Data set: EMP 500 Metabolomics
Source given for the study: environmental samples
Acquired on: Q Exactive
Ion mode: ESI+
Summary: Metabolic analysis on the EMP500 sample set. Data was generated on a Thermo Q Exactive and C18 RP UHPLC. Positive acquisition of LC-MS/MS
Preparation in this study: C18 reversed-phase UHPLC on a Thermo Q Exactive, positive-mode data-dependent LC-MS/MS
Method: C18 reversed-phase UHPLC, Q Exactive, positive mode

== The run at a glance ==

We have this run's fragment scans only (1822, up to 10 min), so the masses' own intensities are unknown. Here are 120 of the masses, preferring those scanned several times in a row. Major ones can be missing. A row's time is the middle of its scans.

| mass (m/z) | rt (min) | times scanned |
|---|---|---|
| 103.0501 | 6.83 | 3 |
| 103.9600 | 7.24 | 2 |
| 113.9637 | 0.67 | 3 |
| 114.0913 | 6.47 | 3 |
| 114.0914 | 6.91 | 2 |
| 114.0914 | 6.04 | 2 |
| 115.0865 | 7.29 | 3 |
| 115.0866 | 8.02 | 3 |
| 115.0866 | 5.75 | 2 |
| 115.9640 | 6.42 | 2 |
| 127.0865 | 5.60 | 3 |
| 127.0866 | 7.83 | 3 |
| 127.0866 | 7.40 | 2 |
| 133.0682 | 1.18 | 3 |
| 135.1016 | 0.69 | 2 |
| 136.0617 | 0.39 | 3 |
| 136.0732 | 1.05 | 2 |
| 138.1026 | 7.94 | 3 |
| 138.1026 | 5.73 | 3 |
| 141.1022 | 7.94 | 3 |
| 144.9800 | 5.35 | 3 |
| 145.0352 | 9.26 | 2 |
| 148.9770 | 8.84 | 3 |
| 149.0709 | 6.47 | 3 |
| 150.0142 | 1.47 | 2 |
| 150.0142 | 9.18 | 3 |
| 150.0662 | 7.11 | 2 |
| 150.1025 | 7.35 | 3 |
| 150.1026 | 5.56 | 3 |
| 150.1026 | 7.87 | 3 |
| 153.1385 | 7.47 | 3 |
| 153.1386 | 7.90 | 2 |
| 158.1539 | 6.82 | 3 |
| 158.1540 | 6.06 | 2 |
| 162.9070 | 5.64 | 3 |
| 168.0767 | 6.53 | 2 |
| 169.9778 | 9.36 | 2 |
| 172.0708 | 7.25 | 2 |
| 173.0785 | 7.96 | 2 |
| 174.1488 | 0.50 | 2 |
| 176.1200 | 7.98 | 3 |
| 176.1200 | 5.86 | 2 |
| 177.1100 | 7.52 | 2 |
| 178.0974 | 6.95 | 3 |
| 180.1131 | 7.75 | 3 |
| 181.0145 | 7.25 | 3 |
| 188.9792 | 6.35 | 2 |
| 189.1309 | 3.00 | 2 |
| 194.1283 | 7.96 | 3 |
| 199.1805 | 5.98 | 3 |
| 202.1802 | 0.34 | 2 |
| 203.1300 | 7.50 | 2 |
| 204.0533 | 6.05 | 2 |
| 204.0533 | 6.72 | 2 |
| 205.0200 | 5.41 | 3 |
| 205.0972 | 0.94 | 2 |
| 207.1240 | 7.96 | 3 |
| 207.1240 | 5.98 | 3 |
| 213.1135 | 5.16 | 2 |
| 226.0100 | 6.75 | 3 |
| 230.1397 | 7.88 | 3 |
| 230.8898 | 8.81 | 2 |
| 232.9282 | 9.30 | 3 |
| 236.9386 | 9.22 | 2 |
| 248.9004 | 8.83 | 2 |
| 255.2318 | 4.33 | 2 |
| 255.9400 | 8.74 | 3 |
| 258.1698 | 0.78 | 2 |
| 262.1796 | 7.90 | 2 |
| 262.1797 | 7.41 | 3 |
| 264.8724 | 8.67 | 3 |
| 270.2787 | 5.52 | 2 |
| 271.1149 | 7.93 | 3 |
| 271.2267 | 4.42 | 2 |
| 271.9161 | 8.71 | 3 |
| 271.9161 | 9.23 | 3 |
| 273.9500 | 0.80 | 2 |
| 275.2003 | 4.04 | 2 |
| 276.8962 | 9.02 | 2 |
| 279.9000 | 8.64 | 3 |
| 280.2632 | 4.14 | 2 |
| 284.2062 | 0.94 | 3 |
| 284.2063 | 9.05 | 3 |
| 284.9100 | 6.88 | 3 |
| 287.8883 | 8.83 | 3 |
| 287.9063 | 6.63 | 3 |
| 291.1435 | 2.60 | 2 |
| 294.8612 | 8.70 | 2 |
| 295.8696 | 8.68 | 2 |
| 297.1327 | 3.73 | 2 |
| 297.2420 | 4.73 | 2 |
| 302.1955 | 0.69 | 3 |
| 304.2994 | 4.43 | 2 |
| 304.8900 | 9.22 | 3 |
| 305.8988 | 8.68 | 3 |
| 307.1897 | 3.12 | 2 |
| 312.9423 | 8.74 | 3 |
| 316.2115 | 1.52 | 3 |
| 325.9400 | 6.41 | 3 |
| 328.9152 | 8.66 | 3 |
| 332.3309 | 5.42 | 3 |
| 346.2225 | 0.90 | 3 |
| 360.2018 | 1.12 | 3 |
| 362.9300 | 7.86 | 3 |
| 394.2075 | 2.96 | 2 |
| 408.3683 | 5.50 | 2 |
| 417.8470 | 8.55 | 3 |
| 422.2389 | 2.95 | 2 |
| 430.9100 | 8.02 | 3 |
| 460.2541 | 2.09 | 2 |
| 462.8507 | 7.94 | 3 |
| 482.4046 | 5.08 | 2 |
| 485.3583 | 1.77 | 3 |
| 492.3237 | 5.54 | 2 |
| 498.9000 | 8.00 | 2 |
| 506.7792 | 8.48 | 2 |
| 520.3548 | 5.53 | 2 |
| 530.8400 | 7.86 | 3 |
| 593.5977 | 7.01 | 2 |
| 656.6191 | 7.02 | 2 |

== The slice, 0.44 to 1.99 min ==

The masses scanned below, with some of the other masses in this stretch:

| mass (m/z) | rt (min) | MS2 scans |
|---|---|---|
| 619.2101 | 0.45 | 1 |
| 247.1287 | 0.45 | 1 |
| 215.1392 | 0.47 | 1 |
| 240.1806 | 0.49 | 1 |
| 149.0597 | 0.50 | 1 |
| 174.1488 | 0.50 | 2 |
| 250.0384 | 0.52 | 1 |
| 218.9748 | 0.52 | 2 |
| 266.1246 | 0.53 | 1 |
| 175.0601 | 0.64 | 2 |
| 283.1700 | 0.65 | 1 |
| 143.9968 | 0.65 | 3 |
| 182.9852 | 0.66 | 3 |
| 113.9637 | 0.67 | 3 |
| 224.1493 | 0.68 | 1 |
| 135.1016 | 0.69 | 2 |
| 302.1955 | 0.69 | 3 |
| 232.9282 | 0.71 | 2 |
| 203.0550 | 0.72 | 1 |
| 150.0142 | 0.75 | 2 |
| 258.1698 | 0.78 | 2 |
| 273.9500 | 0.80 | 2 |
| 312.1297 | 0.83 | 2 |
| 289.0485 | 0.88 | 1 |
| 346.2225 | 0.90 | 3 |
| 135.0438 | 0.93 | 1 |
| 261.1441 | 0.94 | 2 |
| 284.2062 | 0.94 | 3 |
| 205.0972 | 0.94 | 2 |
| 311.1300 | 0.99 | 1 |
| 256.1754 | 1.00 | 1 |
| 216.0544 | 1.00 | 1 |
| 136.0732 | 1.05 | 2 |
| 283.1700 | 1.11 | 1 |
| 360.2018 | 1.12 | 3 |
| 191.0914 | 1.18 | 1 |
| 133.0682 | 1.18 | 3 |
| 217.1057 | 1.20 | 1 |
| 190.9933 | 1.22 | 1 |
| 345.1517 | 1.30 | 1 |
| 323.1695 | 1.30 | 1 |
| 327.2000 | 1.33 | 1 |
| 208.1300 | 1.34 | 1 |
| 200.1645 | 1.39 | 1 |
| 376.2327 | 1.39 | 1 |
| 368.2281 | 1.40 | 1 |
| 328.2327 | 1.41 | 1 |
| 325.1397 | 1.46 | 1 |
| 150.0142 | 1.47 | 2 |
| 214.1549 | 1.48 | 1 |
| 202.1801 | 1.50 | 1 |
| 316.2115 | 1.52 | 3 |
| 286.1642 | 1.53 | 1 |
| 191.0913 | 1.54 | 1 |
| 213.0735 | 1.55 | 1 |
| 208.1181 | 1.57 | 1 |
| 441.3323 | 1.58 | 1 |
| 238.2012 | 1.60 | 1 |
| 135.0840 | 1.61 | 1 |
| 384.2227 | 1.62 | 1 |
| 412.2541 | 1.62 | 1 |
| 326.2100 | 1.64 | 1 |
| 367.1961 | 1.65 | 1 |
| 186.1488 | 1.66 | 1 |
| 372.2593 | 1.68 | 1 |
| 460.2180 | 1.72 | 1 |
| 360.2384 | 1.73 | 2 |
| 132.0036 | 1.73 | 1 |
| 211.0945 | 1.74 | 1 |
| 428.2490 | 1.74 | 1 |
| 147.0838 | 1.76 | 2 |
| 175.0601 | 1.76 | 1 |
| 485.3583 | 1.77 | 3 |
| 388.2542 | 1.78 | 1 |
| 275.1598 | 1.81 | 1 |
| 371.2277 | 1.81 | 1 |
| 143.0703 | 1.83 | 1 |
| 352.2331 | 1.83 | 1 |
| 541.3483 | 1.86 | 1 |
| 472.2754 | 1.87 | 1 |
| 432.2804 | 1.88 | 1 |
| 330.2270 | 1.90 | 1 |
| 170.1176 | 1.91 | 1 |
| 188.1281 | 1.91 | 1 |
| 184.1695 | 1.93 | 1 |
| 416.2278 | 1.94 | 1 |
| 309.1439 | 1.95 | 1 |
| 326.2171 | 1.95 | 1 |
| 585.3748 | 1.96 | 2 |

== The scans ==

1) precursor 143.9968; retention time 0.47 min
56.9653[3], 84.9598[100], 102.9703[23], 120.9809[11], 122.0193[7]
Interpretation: Likely inorganic or metal-containing ion.

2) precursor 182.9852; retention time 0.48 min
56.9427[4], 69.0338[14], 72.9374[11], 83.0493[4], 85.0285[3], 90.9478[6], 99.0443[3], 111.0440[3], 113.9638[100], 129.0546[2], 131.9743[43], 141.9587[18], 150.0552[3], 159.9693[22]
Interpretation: Likely inorganic or metal-containing ion.

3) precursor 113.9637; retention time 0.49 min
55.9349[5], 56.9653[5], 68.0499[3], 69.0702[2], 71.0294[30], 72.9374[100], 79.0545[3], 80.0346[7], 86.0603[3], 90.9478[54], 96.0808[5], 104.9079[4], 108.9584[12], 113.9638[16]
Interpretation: Likely iron adduct ion: FeC2H4NO+.

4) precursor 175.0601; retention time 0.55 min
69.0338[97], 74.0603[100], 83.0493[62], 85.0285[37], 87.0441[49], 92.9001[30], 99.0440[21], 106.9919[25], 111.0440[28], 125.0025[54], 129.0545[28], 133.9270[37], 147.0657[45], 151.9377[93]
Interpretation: Ion formula C7H11O5+; adduct and structure open.
Chance of each structure: 0.29 O=COC1COC2C(O)COC12 as [M+H]+; 0.06 O=COC(CO)C1OCC(O)C1O as [M+H-H2O]+; 0.03 [2-(3,4-dihydroxyoxolan-2-yl)-2-hydroxyethyl] formate, O=COCC(O)C1OCC(O)C1O as [M+H-H2O]+; 0.62 other
Assigned peaks: 69.0338 = C4H5O+ loss of C3H6O4; 83.0493 = C5H7O+ loss of C2H4O4; 85.0285 = C4H5O2+ loss of C3H6O3; 87.0441 = C4H7O2+ loss of C3H4O3; 99.0440 = C5H7O2+ loss of C2H4O3; 111.0440 = C6H7O2+ loss of CH2O2 + H2O; 129.0545 = C6H9O3+ loss of CH2O2; 147.0657 = C6H11O4+ loss of CO

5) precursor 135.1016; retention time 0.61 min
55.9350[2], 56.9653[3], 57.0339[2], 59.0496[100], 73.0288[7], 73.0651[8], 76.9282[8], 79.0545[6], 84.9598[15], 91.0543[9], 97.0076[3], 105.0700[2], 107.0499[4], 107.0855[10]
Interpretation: Ion C6H15O3+, likely [M+H]+ of C6H14O3; structure open. Likely class: Organooxygen compounds.
Chance of each structure for C6H14O3 [M+H]+: 0.04 Diglyme, COCCOCCOC; 0.03 poly(propylene glycol) macromolecule, CC(O)COC(C)CO; 0.03 1,1'-oxydi-2-propanol, CC(O)COCC(C)O; 0.90 other
Assigned peaks: 59.0496 = C3H7O+ loss of C3H8O2; 73.0288 = C3H5O2+; 73.0651 = C4H9O+ loss of C2H6O2

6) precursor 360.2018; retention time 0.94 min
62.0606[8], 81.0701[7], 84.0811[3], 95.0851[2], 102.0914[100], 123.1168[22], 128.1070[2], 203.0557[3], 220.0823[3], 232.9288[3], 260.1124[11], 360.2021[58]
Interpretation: Ion formula C17H30NO7+; adduct and structure open.
Assigned peaks: 62.0606 = C2H8NO+; 81.0701 = C6H9+; 102.0914 = C5H12NO+; 123.1168 = C9H15+; 260.1124 = C11H18NO6+ loss of C6H12O; 360.2021 = C17H30NO7+ (precursor)

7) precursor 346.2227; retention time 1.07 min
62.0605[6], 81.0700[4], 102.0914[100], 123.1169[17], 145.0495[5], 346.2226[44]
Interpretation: Ion C17H32NO6+, likely [M+H]+ of C17H31NO6; structure open.
Chance of each structure for C17H31NO6 [M+H]+: 0.16 CC1(C)CC(OC(=O)CCC(=O)OCCO)CC(C)(C)N1CCO (in silico); 0.05 CC1(C)CC(OCCOC(=O)CCC(=O)O)CC(C)(C)N1CCO (in silico); 0.79 other
Assigned peaks: 62.0605 = C2H8NO+; 81.0700 = C6H9+; 102.0914 = C5H12NO+; 123.1169 = C9H15+; 145.0495 = C6H9O4+; 346.2226 = C17H32NO6+ (precursor)

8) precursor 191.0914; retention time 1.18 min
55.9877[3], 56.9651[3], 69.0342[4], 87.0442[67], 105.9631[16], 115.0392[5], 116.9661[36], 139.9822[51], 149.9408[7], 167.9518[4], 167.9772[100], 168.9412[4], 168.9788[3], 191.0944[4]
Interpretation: Ion C8H15O5+, likely [M+H]+ of C8H14O5; structure open. Much of the strong signal is not assigned to this ion.

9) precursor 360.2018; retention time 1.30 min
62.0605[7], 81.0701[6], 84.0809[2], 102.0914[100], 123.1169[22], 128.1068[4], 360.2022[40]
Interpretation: Ion formula C17H30NO7+; adduct and structure open.
Assigned peaks: 62.0605 = C2H8NO+; 81.0701 = C6H9+; 102.0914 = C5H12NO+; 123.1169 = C9H15+; 128.1068 = C7H14NO+; 360.2022 = C17H30NO7+ (precursor)

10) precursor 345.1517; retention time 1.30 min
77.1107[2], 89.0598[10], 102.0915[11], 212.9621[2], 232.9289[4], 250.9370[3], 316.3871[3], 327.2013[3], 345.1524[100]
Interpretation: Tentative composition C15H22N4NaO4+. This ion alone may not settle the call.
Assigned peaks: 102.0915 = C5H12NO+; 345.1524 = C15H22N4NaO4+ (precursor)

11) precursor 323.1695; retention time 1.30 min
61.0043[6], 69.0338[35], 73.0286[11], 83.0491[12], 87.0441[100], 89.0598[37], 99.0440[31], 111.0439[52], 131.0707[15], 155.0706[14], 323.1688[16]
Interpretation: Tentative composition C15H23N4O4+. A better scan would help confirm this.
Assigned peaks: 69.0338 = C4H5O+; 73.0286 = C3H5O2+; 83.0491 = C5H7O+; 87.0441 = C4H7O2+; 99.0440 = C5H7O2+; 111.0439 = C6H7O2+; 131.0707 = C6H11O3+ loss of C9H12N4O; 155.0706 = C8H11O3+ loss of C7H12N4O; 323.1688 = C15H23N4O4+ (precursor)

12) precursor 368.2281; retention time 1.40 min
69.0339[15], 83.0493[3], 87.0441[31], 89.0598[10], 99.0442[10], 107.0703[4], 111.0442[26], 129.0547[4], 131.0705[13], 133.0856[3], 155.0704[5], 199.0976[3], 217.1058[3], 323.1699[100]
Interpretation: Ion C17H30N5O4+, likely [M+H]+ of C17H29N5O4; structure open. A better scan would help confirm this.
Assigned peaks: 69.0339 = C4H5O+; 87.0441 = C4H7O2+; 99.0442 = C5H7O2+; 107.0703 = C4H11O3+; 111.0442 = C6H7O2+; 131.0705 = C6H11O3+; 155.0704 = C8H11O3+

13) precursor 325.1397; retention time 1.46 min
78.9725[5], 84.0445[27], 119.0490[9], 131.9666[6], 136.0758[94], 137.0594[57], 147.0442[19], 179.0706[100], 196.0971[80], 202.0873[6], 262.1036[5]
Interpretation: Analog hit: Glutamyltyrosine | NC(CCC(O)=NC(Cc1ccc(O)cc1)C(=O)O)C(=O)O | [M+H]+ | delta +14.0157 | +CH2. So [M+H]+ of C15H20N2O6. Most simply one more CH2 (methylated form or homolog), position undetermined. The formula is firmer than the structure.
Assigned peaks: 84.0445 = C4H6NO+; 119.0490 = C8H7O+; 136.0758 = C8H10NO+ loss of C7H11NO5; 137.0594 = C8H9O2+ loss of C7H12N2O4; 147.0442 = C9H7O2+ loss of C6H14N2O4; 179.0706 = C10H11O3+ loss of C5H10N2O3; 196.0971 = C10H14NO3+ loss of C5H7NO3; 202.0873 = C12H12NO2+ loss of C3H9NO4

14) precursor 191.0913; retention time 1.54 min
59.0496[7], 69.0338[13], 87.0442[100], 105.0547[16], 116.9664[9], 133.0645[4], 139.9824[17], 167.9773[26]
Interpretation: Ion C8H15O5+, likely [M+H]+ of C8H14O5; structure open.
Chance of each structure for C8H14O5 [M+H]+: 0.19 CC(O)CC(=O)OC(C)CC(=O)O; 0.81 other
Assigned peaks: 59.0496 = C3H7O+ loss of C5H8O4; 69.0338 = C4H5O+ loss of C4H10O4; 87.0442 = C4H7O2+ loss of C4H8O3; 105.0547 = C4H9O3+ loss of C4H6O2

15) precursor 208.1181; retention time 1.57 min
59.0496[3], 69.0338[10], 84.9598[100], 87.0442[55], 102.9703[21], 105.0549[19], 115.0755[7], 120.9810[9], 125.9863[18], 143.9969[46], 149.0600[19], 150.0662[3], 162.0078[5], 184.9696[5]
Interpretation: Comes out with scan 14, and together they fit one molecule, C8H14O5, as [M+H]+ there and [M+NH4]+ here. So this ion is probably C8H18NO5+.

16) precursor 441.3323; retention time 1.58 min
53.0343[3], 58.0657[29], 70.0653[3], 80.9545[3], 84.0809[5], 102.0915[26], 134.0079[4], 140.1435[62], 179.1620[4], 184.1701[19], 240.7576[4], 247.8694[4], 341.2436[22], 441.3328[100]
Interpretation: Ion C24H45N2O5+, likely [M+H]+ of C24H44N2O5; structure open.
Assigned peaks: 58.0657 = C3H8N+; 70.0653 = C4H8N+; 84.0809 = C5H10N+; 102.0915 = C5H12NO+; 134.0079 = C3H4NO5+; 140.1435 = C9H18N+; 184.1701 = C11H22NO+; 341.2436 = C18H33N2O4+ loss of C6H12O; 441.3328 = C24H45N2O5+ (precursor)

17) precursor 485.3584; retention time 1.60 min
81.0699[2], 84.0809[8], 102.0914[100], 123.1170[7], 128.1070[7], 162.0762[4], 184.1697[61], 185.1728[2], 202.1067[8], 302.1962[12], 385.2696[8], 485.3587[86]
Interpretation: Ion C26H49N2O6+, likely [M+H]+ of C26H48N2O6; structure open. Likely class: Piperidines.
Chance of each structure for C26H48N2O6 [M+H]+: 0.49 CC1(C)CC(OC(=O)CCC(=O)OC2CC(C)(C)N(CCO)C(C)(C)C2)CC(C)(C)N1CCO; 0.05 CCON1C(C)(C)CC(OC(=O)CCC(=O)OC2CC(C)(C)N(OCC)C(C)(C)C2)CC1(C)C; 0.46 other
Assigned peaks: 84.0809 = C5H10N+; 102.0914 = C5H12NO+; 123.1170 = C9H15+; 128.1070 = C7H14NO+; 184.1697 = C11H22NO+; 202.1067 = C9H16NO4+; 302.1962 = C15H28NO5+ loss of C11H21NO; 385.2696 = C20H37N2O5+ loss of C6H12O; 485.3587 = C26H49N2O6+ (precursor)

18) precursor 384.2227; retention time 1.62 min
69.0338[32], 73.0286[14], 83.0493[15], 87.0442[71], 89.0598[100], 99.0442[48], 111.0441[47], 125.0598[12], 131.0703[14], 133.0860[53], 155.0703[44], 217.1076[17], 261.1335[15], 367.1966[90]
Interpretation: Ion C16H34NO9+, likely [M+NH4]+ of C16H30O9; structure open.
Chance of each structure for C16H30O9 [M+NH4]+: 0.26 OCCOCCOCCOC=COC=COCCOCCOCCO; 0.74 other
Assigned peaks: 69.0338 = C4H5O+; 73.0286 = C3H5O2+; 83.0493 = C5H7O+; 87.0442 = C4H7O2+; 89.0598 = C4H9O2+; 99.0442 = C5H7O2+; 111.0441 = C6H7O2+; 125.0598 = C7H9O2+; 131.0703 = C6H11O3+; 133.0860 = C6H13O3+; 155.0703 = C8H11O3+; 367.1966 = C16H31O9+ loss of NH3

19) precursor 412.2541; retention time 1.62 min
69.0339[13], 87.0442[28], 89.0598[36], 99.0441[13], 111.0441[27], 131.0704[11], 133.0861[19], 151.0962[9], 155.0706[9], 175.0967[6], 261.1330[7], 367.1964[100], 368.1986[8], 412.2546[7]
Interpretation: Tentative composition C18H38NO9+. The call may need more than this one scan.
Assigned peaks: 69.0339 = C4H5O+; 87.0442 = C4H7O2+; 89.0598 = C4H9O2+; 99.0441 = C5H7O2+; 111.0441 = C6H7O2+; 131.0704 = C6H11O3+; 133.0861 = C6H13O3+; 151.0962 = C6H15O4+; 155.0706 = C8H11O3+; 175.0967 = C8H15O4+; 367.1964 = C16H31O9+ loss of C2H7N; 412.2546 = C18H38NO9+ (precursor)

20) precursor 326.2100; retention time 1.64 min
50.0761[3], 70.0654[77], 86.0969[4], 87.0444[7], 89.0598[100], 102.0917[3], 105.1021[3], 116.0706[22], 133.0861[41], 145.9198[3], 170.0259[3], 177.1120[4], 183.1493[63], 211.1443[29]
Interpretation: Candidate ion formulas, none certain: C13H32N3O4S+ 0.55. The first would be C13H31N3O4S as [M+H]+. Assuming C13H32N3O4S+: fragment formulas: 211.1443 C11H19N2O2+, 183.1493 C10H19N2O+, 177.1120 C8H17O4+, 133.0861 C6H13O3+, 116.0706 C5H10NO2+, 89.0598 C4H9O2+, 87.0444 C4H7O2+, 86.0969 C5H12N+, 70.0654 C4H8N+.

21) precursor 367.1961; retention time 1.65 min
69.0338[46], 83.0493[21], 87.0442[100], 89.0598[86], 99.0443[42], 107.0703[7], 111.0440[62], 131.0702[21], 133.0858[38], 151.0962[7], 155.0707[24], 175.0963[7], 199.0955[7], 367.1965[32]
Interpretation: Comes out with scan 18, and together they fit one molecule, C16H30O9, as [M+NH4]+ there and [M+H]+ here. The ion is then C16H31O9+.
Chance of each structure for C16H30O9 [M+H]+: 0.40 OCCOCCOCCOC=COC=COCCOCCOCCO; 0.06 OCCOCCOCCOC1COC2C(OCCOCCO)COC12 (in silico); 0.54 other
Assigned peaks: 69.0338 = C4H5O+; 83.0493 = C5H7O+; 87.0442 = C4H7O2+; 89.0598 = C4H9O2+; 99.0443 = C5H7O2+; 107.0703 = C4H11O3+; 111.0440 = C6H7O2+; 131.0702 = C6H11O3+; 133.0858 = C6H13O3+; 151.0962 = C6H15O4+; 155.0707 = C8H11O3+; 175.0963 = C8H15O4+ loss of C8H16O5; 367.1965 = C16H31O9+ (precursor)

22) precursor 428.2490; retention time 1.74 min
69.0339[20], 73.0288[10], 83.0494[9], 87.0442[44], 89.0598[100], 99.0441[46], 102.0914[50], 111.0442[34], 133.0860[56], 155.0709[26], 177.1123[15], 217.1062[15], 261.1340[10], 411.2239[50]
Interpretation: Ion formula C18H38NO10+; adduct and structure open.
Assigned peaks: 69.0339 = C4H5O+; 73.0288 = C3H5O2+; 83.0494 = C5H7O+; 87.0442 = C4H7O2+; 89.0598 = C4H9O2+; 99.0441 = C5H7O2+; 111.0442 = C6H7O2+; 133.0860 = C6H13O3+; 155.0709 = C8H11O3+; 177.1123 = C8H17O4+; 217.1062 = C10H17O5+; 411.2239 = C18H35O10+ loss of NH3

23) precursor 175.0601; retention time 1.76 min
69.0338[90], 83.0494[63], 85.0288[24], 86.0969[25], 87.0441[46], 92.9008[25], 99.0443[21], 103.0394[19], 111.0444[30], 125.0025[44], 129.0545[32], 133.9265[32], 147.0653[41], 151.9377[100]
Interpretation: Losses from the precursor: CO to 147.0653, CH2O2 to 129.0545, CH2O2 + H2O to 111.0444. Low-mass fragments fit 111.0444 C6H7O2+, 103.0394 C4H7O3+, 99.0443 C5H7O2+, 87.0441 C4H7O2+, 85.0288 C4H5O2+, 83.0494 C5H7O+, 69.0338 C4H5O+.

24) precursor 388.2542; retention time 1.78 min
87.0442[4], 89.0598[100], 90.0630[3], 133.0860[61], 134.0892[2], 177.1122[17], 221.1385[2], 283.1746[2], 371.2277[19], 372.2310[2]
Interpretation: Best structure, with high confidence: Octaethylene glycol, OCCOCCOCCOCCOCCOCCOCCOCCO (C16H34O9, [M+NH4]+). Likely class: Organooxygen compounds.
Chance of each structure for C16H34O9 [M+NH4]+: 0.90 Octaethylene glycol, OCCOCCOCCOCCOCCOCCOCCOCCO; 0.10 other
Assigned peaks: 89.0598 = C4H9O2+ (*CCOCCO); 133.0860 = C6H13O3+ (*CCOCCOCCO); 177.1122 = C8H17O4+ (*CCOCCOCCOCCO); 371.2277 = C16H35O9+ loss of NH3

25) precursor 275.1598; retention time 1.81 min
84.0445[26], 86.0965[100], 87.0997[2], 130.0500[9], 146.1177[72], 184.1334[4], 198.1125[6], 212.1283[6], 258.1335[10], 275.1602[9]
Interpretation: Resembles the [M+H]+ spectrum of gamma-Glutamylleucine (CC(C)CC(N=C(O)CCC(N)C(=O)O)C(=O)O, m/z 261.1445); the precursor differs by +CH2. Ion C12H23N2O5+, neutral C12H22N2O5. Reads as one more CH2 (methylated form or homolog).
Assigned peaks: 84.0445 = C4H6NO+ loss of C8H17NO4; 86.0965 = C5H12N+ loss of C7H11NO5; 130.0500 = C5H8NO3+ loss of C7H15NO2; 146.1177 = C7H16NO2+ loss of C5H7NO3; 184.1334 = C10H18NO2+ loss of C2H5NO3; 198.1125 = C10H16NO3+ loss of C2H7NO2; 212.1283 = C11H18NO3+ loss of CH5NO2; 258.1335 = C12H20NO5+ loss of NH3; 275.1602 = C12H23N2O5+ (precursor)

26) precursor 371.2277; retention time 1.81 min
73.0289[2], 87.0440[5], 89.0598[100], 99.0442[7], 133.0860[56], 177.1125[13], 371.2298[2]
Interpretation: Elutes with scan 24, and the two masses fit one molecule, C16H34O9, as [M+NH4]+ there and [M+H]+ here. The ion is then C16H35O9+.
Assigned peaks: 87.0440 = C4H7O2+; 89.0598 = C4H9O2+; 99.0442 = C5H7O2+; 133.0860 = C6H13O3+; 177.1125 = C8H17O4+ loss of C8H18O5; 371.2298 = C16H35O9+ (precursor)

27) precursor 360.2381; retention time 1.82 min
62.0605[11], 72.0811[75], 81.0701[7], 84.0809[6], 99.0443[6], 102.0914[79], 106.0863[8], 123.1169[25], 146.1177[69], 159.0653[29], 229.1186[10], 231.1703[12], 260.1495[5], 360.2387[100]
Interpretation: Ion C18H34NO6+, likely [M+H]+ of C18H33NO6; structure open.
Chance of each structure for C18H33NO6 [M+H]+: 0.04 COC(=O)CCC(=O)OC1CC(C)(C)N(OCC(C)(C)O)C(C)(C)C1; 0.03 CC(C)(O)CON1C(C)(C)CC(OC(=O)CCCC(=O)O)CC1(C)C; 0.03 CC1(C)CC(O)CC(C)(C)N1CCOCCOC(=O)CCCC(=O)O (in silico); 0.90 other
Assigned peaks: 62.0605 = C2H8NO+; 72.0811 = C4H10N+; 81.0701 = C6H9+; 84.0809 = C5H10N+; 99.0443 = C5H7O2+; 102.0914 = C5H12NO+; 106.0863 = C4H12NO2+; 123.1169 = C9H15+; 146.1177 = C7H16NO2+; 159.0653 = C7H11O4+; 260.1495 = C12H22NO5+ loss of C6H12O; 360.2387 = C18H34NO6+ (precursor)

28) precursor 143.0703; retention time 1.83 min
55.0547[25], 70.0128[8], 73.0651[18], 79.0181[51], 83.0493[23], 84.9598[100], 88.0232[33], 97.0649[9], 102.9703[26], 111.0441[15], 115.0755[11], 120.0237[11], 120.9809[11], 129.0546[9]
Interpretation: Ion formula C7H11O3+; adduct and structure open. A better scan would help confirm this. Much of the strong signal is not assigned to this ion.

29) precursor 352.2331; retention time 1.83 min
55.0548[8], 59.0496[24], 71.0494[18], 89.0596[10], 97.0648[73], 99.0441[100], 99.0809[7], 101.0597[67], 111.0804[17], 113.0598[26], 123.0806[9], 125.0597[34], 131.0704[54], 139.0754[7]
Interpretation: Ion C16H34NO7+, likely [M+NH4]+ of C16H30O7; structure open.
Assigned peaks: 55.0548 = C4H7+; 59.0496 = C3H7O+; 71.0494 = C4H7O+; 89.0596 = C4H9O2+; 97.0648 = C6H9O+; 99.0441 = C5H7O2+; 99.0809 = C6H11O+; 101.0597 = C5H9O2+; 111.0804 = C7H11O+; 113.0598 = C6H9O2+; 123.0806 = C8H11O+; 125.0597 = C7H9O2+; 131.0704 = C6H11O3+; 139.0754 = C8H11O2+

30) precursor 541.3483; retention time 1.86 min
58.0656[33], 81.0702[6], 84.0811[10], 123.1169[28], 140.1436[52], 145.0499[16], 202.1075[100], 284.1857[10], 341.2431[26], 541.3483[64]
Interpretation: Ion C28H49N2O8+, likely [M+H]+ of C28H48N2O8; structure open.
Chance of each structure for C28H48N2O8 [M+H]+: 0.16 CC1(C)CC(OC(=O)CCC(=O)OCCOC(=O)CCC(=O)OC2CC(C)(C)NC(C)(C)C2)CC(C)(C)N1 (in silico); 0.84 other
Assigned peaks: 58.0656 = C3H8N+; 81.0702 = C6H9+; 84.0811 = C5H10N+; 123.1169 = C9H15+; 140.1436 = C9H18N+; 145.0499 = C6H9O4+; 202.1075 = C9H16NO4+; 284.1857 = C15H26NO4+; 341.2431 = C18H33N2O4+; 541.3483 = C28H49N2O8+ (precursor)

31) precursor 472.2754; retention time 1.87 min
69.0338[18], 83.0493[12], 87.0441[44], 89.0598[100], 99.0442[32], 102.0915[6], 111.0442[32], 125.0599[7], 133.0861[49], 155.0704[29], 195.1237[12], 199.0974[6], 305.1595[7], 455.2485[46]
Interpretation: Ion C20H42NO11+, likely [M+NH4]+ of C20H38O11; structure open.
Chance of each structure for C20H38O11 [M+NH4]+: 0.12 OCCOCCOCCOCCOC1COC2C(OCCOCCOCCO)COC12 (in silico); 0.03 OCCOCCOCCOCCOC=COC=COCCOCCOCCOCCO (in silico); 0.85 other
Assigned peaks: 69.0338 = C4H5O+; 83.0493 = C5H7O+; 87.0441 = C4H7O2+; 89.0598 = C4H9O2+; 99.0442 = C5H7O2+; 111.0442 = C6H7O2+; 125.0599 = C7H9O2+; 133.0861 = C6H13O3+; 155.0704 = C8H11O3+; 195.1237 = C8H19O5+; 199.0974 = C10H15O4+; 455.2485 = C20H39O11+ loss of NH3

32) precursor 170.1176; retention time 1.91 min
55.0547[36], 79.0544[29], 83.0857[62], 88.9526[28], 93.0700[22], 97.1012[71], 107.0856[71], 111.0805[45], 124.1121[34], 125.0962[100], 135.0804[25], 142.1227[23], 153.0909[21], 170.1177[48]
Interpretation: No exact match. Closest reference: Azelaic acid, O=C(O)CCCCCCCC(=O)O ([M+H-H2O]+ 171.1016), shifted by -0.9840 (+HN -O). Ion formula C9H16NO2+. Treat the relationship as a lead only.
Assigned peaks: 55.0547 = C4H7+ loss of C5H9NO2; 79.0544 = C6H7+ loss of C3H9NO2; 83.0857 = C6H11+ loss of C3H5NO2; 93.0700 = C7H9+ loss of C2H7NO2; 97.1012 = C7H13+ loss of C2H3NO2; 107.0856 = C8H11+ loss of CH5NO2; 111.0805 = C7H11O+ loss of C2H5NO; 124.1121 = C8H14N+ loss of CH2O2; 125.0962 = C8H13O+ loss of CH3NO; 135.0804 = C9H11O+ loss of H2O + NH3; 153.0909 = C9H13O2+ loss of NH3; 170.1177 = C9H16NO2+ (precursor)

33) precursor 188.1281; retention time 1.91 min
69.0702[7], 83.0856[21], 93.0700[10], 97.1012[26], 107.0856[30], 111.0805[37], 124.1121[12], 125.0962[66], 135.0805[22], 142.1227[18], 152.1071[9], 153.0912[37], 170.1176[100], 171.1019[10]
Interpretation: [M+H]+ of C9H17NO3; best candidate, uncertain: 9-amino-9-oxononanoic acid, NC(=O)CCCCCCCC(=O)O. Likely class: Fatty Acyls.
Chance of each structure for C9H17NO3 [M+H]+: 0.52 9-amino-9-oxononanoic acid, NC(=O)CCCCCCCC(=O)O; 0.07 8-amino-7-oxononanoic acid, CC(N)C(=O)CCCCCC(=O)O; 0.05 8-amino-2-methyl-8-oxooctanoic acid, CC(CCCCCC(N)=O)C(=O)O; 0.36 other
Assigned peaks: 69.0702 = C5H9+ loss of C4H9NO3; 83.0856 = C6H11+ loss of C3H7NO3; 93.0700 = C7H9+; 97.1012 = C7H13+ loss of C2H5NO3; 107.0856 = C8H11+; 111.0805 = C7H11O+ loss of C2H7NO2; 124.1121 = C8H14N+ loss of CH2O2 + H2O; 125.0962 = C8H13O+ loss of CH5NO2; 135.0805 = C9H11O+ loss of 2 H2O + NH3; 142.1227 = C8H16NO+ loss of CH2O2; 152.1071 = C9H14NO+ loss of 2 H2O; 153.0912 = C9H13O2+ loss of H2O + NH3; 170.1176 = C9H16NO2+ loss of H2O; 171.1019 = C9H15O3+ loss of NH3

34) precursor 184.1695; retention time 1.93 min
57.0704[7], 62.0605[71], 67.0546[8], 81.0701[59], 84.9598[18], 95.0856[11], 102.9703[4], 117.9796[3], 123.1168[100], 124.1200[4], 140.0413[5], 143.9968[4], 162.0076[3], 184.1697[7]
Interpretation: Ion formula C11H22NO+; adduct and structure open.
Assigned peaks: 57.0704 = C4H9+ loss of C7H13NO; 62.0605 = C2H8NO+ loss of C9H14; 67.0546 = C5H7+ loss of C6H15NO; 81.0701 = C6H9+ loss of C5H13NO; 95.0856 = C7H11+ loss of C4H11NO; 123.1168 = C9H15+ loss of C2H7NO; 184.1697 = C11H22NO+ (precursor)

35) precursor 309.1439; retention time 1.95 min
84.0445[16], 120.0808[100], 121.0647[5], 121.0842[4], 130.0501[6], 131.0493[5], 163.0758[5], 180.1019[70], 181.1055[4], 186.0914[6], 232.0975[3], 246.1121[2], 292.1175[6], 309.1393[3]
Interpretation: Ion C15H21N2O5+, likely [M+H]+ of C15H20N2O5; structure open. Likely class: Carboxylic acids and derivatives.
Chance of each structure for C15H20N2O5 [M+H]+: 0.23 COC(=O)C(Cc1ccccc1)NC(=O)CCC(N)C(=O)O (in silico); 0.77 other
Assigned peaks: 84.0445 = C4H6NO+; 120.0808 = C8H10N+ loss of C7H11NO5; 121.0647 = C8H9O+ loss of C7H12N2O4; 130.0501 = C5H8NO3+ loss of C10H13NO2; 131.0493 = C9H7O+ loss of C6H14N2O4; 163.0758 = C10H11O2+ loss of C5H10N2O3; 180.1019 = C10H14NO2+ loss of C5H7NO3; 186.0914 = C12H12NO+ loss of C3H9NO4; 292.1175 = C15H18NO5+ loss of NH3

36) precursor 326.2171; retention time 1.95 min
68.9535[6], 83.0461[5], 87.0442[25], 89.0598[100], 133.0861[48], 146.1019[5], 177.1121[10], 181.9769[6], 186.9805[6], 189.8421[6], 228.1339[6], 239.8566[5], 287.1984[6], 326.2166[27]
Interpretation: Ion C14H32NO7+, likely [M+NH4]+ of C14H28O7; structure open.
Chance of each structure: 0.26 21-Crown-7, C1COCCOCCOCCOCCOCCOCCO1 as [M+NH4]+; 0.12 C=COCCOCCOCCOCCOCCOCCO as [M+NH4]+; 0.07 2-methyl-1,3,6,9,12,15,18-heptaoxacycloicosane, CC1OCCOCCOCCOCCOCCOCCO1 as [M+NH4]+; 0.03 NCCOCCOCCOCCOCCOCCOCCO as [M+H]+; 0.52 other
Assigned peaks: 87.0442 = C4H7O2+; 89.0598 = C4H9O2+; 133.0861 = C6H13O3+ loss of C8H19NO4; 177.1121 = C8H17O4+ loss of C6H15NO3; 326.2166 = C14H32NO7+ (precursor)

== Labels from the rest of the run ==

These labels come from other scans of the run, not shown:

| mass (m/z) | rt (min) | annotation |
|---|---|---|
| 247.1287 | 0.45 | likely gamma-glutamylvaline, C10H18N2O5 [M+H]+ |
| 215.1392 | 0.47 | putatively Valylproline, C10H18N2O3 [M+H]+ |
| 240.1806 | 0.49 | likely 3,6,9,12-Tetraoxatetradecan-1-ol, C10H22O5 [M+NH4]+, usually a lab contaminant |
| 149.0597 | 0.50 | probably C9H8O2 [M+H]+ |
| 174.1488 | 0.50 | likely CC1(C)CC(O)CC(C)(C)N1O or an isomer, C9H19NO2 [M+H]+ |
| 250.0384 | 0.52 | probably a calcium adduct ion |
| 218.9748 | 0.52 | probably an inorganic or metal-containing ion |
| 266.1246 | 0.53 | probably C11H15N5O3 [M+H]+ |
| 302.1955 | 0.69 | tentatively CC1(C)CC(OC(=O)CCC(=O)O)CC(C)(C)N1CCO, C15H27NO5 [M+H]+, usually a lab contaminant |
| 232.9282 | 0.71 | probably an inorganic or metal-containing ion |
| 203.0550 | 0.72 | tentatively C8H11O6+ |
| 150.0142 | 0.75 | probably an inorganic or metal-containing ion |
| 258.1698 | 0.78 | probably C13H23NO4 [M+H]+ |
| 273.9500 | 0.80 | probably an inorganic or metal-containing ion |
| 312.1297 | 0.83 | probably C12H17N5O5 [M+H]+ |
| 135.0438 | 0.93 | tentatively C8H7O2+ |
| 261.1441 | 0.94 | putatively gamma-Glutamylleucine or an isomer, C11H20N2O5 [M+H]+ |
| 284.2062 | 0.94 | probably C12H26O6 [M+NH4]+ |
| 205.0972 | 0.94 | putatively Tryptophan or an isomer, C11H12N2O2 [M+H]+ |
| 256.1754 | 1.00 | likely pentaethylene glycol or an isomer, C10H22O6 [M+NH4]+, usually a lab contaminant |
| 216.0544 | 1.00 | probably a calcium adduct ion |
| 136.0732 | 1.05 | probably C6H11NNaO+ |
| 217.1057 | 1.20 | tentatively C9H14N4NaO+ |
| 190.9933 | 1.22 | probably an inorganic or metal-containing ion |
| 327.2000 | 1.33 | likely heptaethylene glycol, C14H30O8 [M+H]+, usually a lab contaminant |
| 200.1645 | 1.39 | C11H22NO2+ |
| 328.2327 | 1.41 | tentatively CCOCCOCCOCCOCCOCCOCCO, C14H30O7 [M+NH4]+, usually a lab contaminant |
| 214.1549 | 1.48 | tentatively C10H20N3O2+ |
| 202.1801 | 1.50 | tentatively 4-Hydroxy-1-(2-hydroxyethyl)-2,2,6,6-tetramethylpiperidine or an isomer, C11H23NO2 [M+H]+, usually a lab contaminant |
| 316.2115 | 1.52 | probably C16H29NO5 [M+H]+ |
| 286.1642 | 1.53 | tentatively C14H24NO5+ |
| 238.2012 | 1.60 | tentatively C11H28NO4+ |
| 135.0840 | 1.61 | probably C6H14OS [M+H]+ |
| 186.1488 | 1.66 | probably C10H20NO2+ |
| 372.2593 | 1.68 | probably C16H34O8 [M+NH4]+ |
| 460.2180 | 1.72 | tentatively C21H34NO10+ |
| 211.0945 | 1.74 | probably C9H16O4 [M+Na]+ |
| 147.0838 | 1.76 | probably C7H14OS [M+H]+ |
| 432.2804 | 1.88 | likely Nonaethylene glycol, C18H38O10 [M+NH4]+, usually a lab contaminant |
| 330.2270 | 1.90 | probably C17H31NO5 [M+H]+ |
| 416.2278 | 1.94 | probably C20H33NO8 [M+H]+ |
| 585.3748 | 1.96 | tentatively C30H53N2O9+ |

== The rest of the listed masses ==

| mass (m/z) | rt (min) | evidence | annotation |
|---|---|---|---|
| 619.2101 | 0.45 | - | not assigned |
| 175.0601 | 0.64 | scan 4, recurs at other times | C7H11O5+ (perhaps background, or a peak's tail) |
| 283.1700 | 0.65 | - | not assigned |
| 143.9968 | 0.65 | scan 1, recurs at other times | probably an inorganic or metal-containing ion (perhaps background, or a peak's tail) |
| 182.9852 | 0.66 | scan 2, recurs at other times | probably an inorganic or metal-containing ion (perhaps background, or a peak's tail) |
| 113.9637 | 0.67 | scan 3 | probably an iron adduct ion |
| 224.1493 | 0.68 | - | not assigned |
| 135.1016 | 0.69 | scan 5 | probably C6H14O3 [M+H]+ |
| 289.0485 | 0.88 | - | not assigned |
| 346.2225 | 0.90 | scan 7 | probably C17H31NO6 [M+H]+ |
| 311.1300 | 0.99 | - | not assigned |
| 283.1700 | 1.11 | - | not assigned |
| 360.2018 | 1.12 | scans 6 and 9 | C17H30NO7+ |
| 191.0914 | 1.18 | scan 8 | probably C8H14O5 [M+H]+ (the spectrum may be mixed) |
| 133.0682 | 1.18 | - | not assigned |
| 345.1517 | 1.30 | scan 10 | tentatively C15H22N4NaO4+ |
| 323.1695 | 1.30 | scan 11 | tentatively C15H23N4O4+ |
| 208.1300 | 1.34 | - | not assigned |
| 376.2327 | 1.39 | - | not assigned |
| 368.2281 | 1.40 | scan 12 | probably C17H29N5O4 [M+H]+ |
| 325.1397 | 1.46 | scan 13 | probably C15H20N2O6 [M+H]+ |
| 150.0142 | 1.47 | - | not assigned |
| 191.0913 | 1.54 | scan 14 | probably C8H14O5 [M+H]+ |
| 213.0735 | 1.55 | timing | probably [M+Na]+ of the molecule that gives 191.0913 (C8H14O5) |
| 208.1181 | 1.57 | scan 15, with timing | probably [M+NH4]+ of the molecule that gives 191.0913 (C8H14O5) |
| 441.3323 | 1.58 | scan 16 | probably C24H44N2O5 [M+H]+ |
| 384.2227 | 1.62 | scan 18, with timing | probably [M+NH4]+ of the molecule that gives 367.1961 (C16H30O9) |
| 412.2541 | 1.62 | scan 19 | tentatively C18H38NO9+ |
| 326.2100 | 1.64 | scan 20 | not assigned |
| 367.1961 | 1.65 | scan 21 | probably C16H30O9 [M+H]+ |
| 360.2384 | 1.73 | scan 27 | probably C18H33NO6 [M+H]+ |
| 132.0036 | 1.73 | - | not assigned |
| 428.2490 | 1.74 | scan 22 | C18H38NO10+ |
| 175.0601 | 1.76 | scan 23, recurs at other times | not assigned (perhaps background, or a peak's tail) |
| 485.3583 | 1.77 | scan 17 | probably C26H48N2O6 [M+H]+ |
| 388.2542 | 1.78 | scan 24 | Octaethylene glycol, C16H34O9 [M+NH4]+, usually a lab contaminant |
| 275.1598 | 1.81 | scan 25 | probably C12H22N2O5 [M+H]+ |
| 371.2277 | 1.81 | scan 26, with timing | probably [M+H]+ of the molecule that gives 388.2542 (Octaethylene glycol), usually a lab contaminant |
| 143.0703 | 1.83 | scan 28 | probably C7H11O3+ (the spectrum may be mixed) |
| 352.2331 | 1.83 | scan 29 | probably C16H30O7 [M+NH4]+ |
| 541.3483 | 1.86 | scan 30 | probably C28H48N2O8 [M+H]+ |
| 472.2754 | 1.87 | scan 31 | probably C20H38O11 [M+NH4]+ |
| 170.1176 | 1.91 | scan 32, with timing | probably [M+H-H2O]+ of the molecule that gives 188.1281 (tentatively 9-amino-9-oxononanoic acid) |
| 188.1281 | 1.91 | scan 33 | tentatively 9-amino-9-oxononanoic acid, C9H17NO3 [M+H]+ |
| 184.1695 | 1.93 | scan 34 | C11H22NO+ |
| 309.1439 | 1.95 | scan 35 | probably C15H20N2O5 [M+H]+ |
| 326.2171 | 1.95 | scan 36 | probably C14H28O7 [M+NH4]+ |

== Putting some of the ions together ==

- At 1.54 min, 3 masses probably come from one molecule, C8H14O5: 191.0913 [M+H]+, 213.0735 [M+Na]+ and 208.1181 [M+NH4]+.
- At 1.65 min, 2 masses probably come from one molecule, C16H30O9: 367.1961 [M+H]+ and 384.2227 [M+NH4]+.
- At 1.78 min, 2 masses probably come from one molecule, Octaethylene glycol (C16H34O9), usually a lab contaminant: 388.2542 [M+NH4]+ and 371.2277 [M+H]+.
- At 1.91 min, 2 masses probably come from one molecule, tentatively 9-amino-9-oxononanoic acid (C9H17NO3): 188.1281 [M+H]+ and 170.1176 [M+H-H2O]+.